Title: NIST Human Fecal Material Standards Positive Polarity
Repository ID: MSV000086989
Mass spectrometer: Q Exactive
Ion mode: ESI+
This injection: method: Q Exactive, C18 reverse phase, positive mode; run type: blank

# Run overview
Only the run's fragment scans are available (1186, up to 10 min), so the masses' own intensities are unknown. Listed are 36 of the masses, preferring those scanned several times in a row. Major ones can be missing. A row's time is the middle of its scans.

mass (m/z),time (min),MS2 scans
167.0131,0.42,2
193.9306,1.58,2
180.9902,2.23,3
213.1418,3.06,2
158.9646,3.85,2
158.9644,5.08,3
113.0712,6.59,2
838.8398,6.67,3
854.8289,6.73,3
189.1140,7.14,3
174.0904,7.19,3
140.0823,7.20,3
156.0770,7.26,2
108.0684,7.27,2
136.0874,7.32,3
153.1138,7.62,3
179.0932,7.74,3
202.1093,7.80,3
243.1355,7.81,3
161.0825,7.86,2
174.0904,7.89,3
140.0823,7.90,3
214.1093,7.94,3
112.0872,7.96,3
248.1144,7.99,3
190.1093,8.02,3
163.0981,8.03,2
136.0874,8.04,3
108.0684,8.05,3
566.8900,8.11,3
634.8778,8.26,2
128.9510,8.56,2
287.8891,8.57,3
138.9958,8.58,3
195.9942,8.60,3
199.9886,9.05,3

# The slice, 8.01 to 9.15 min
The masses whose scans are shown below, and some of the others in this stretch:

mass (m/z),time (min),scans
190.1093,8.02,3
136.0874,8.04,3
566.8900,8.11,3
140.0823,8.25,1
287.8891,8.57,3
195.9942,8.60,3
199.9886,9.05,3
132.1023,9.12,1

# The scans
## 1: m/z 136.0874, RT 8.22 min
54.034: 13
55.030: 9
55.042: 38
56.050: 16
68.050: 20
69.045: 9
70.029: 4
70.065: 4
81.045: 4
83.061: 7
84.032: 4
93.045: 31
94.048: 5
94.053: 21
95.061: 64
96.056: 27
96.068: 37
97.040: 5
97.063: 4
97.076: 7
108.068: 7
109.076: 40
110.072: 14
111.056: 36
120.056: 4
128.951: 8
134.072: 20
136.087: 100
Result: Ion formula C7H10N3+; adduct and structure open. Confidence 0.94.
Fragment ions: 54.034 C3H4N+ loss of C4H6N2; 55.030 C2H3N2+ loss of C5H7N; 56.050 C3H6N+ loss of C4H4N2; 68.050 C4H6N+ loss of C3H4N2; 69.045 C3H5N2+ loss of C4H5N; 70.065 C4H8N+ loss of C3H2N2; 81.045 C4H5N2+ loss of C3H5N; 83.061 C4H7N2+ loss of C3H3N; 93.045 C5H5N2+ loss of C2H5N; 94.053 C5H6N2+•; 95.061 C5H7N2+ loss of C2H3N; 96.056 C4H6N3+ loss of C3H4; 97.076 C5H9N2+ loss of C2HN; 108.068 C6H8N2+•; 109.076 C6H9N2+ loss of HCN; 110.072 C5H8N3+ loss of C2H2; 120.056 C6H6N3+ loss of CH4; 136.087 C7H10N3+ precursor

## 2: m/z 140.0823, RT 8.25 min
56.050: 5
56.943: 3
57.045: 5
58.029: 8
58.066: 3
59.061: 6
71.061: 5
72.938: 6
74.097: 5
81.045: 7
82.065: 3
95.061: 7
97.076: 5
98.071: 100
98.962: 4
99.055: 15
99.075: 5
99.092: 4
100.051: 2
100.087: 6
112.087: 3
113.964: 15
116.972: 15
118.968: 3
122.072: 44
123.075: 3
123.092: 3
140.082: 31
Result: Likely formula C6H9N3O ([M+H]+, ion C6H10N3O+). Confidence 0.97.
Fragment ions: 56.050 C3H6N+ loss of C3H4N2O; 57.045 C2H5N2+ loss of C4H5NO; 58.029 C2H4NO+ loss of C4H6N2; 59.061 C2H7N2+ loss of C4H3NO; 71.061 C3H7N2+ loss of C3H3NO; 81.045 C4H5N2+ loss of C2H5NO; 95.061 C5H7N2+ loss of CH3NO; 97.076 C5H9N2+ loss of HNCO; 98.071 C4H8N3+ loss of C2H2O; 99.055 C4H7N2O+ loss of C2H3N; 122.072 C6H8N3+ loss of H2O; 140.082 C6H10N3O+ precursor

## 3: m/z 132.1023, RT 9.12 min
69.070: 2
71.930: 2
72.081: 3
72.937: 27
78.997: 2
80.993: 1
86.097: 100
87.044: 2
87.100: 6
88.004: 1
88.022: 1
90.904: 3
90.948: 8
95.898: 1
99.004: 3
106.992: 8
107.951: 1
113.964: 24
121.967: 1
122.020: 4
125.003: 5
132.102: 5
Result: Likely formula C6H13NO2 ([M+H]+, ion C6H14NO2+). Confidence 0.99. Class: Carboxylic acids and derivatives.
Fragment ions: 86.097 C5H12N+ loss of CH2O2; 132.102 C6H14NO2+ precursor
Candidates for C6H13NO2 [M+H]+, with the chance of each: Leucine, CC(C)CC(N)C(=O)O, p=15%; Isoleucine, CCC(C)C(N)C(=O)O, p=12%; Norleucine, CCCCC(N)C(=O)O, p=5%; none of these, p=68%

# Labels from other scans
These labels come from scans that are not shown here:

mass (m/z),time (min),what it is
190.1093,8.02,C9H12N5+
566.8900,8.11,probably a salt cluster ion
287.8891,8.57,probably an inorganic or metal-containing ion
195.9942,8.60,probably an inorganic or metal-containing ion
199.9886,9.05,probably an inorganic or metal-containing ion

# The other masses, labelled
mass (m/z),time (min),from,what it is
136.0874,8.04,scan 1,C7H10N3+
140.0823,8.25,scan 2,probably C6H9N3O [M+H]+
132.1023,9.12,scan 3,probably C6H13NO2 [M+H]+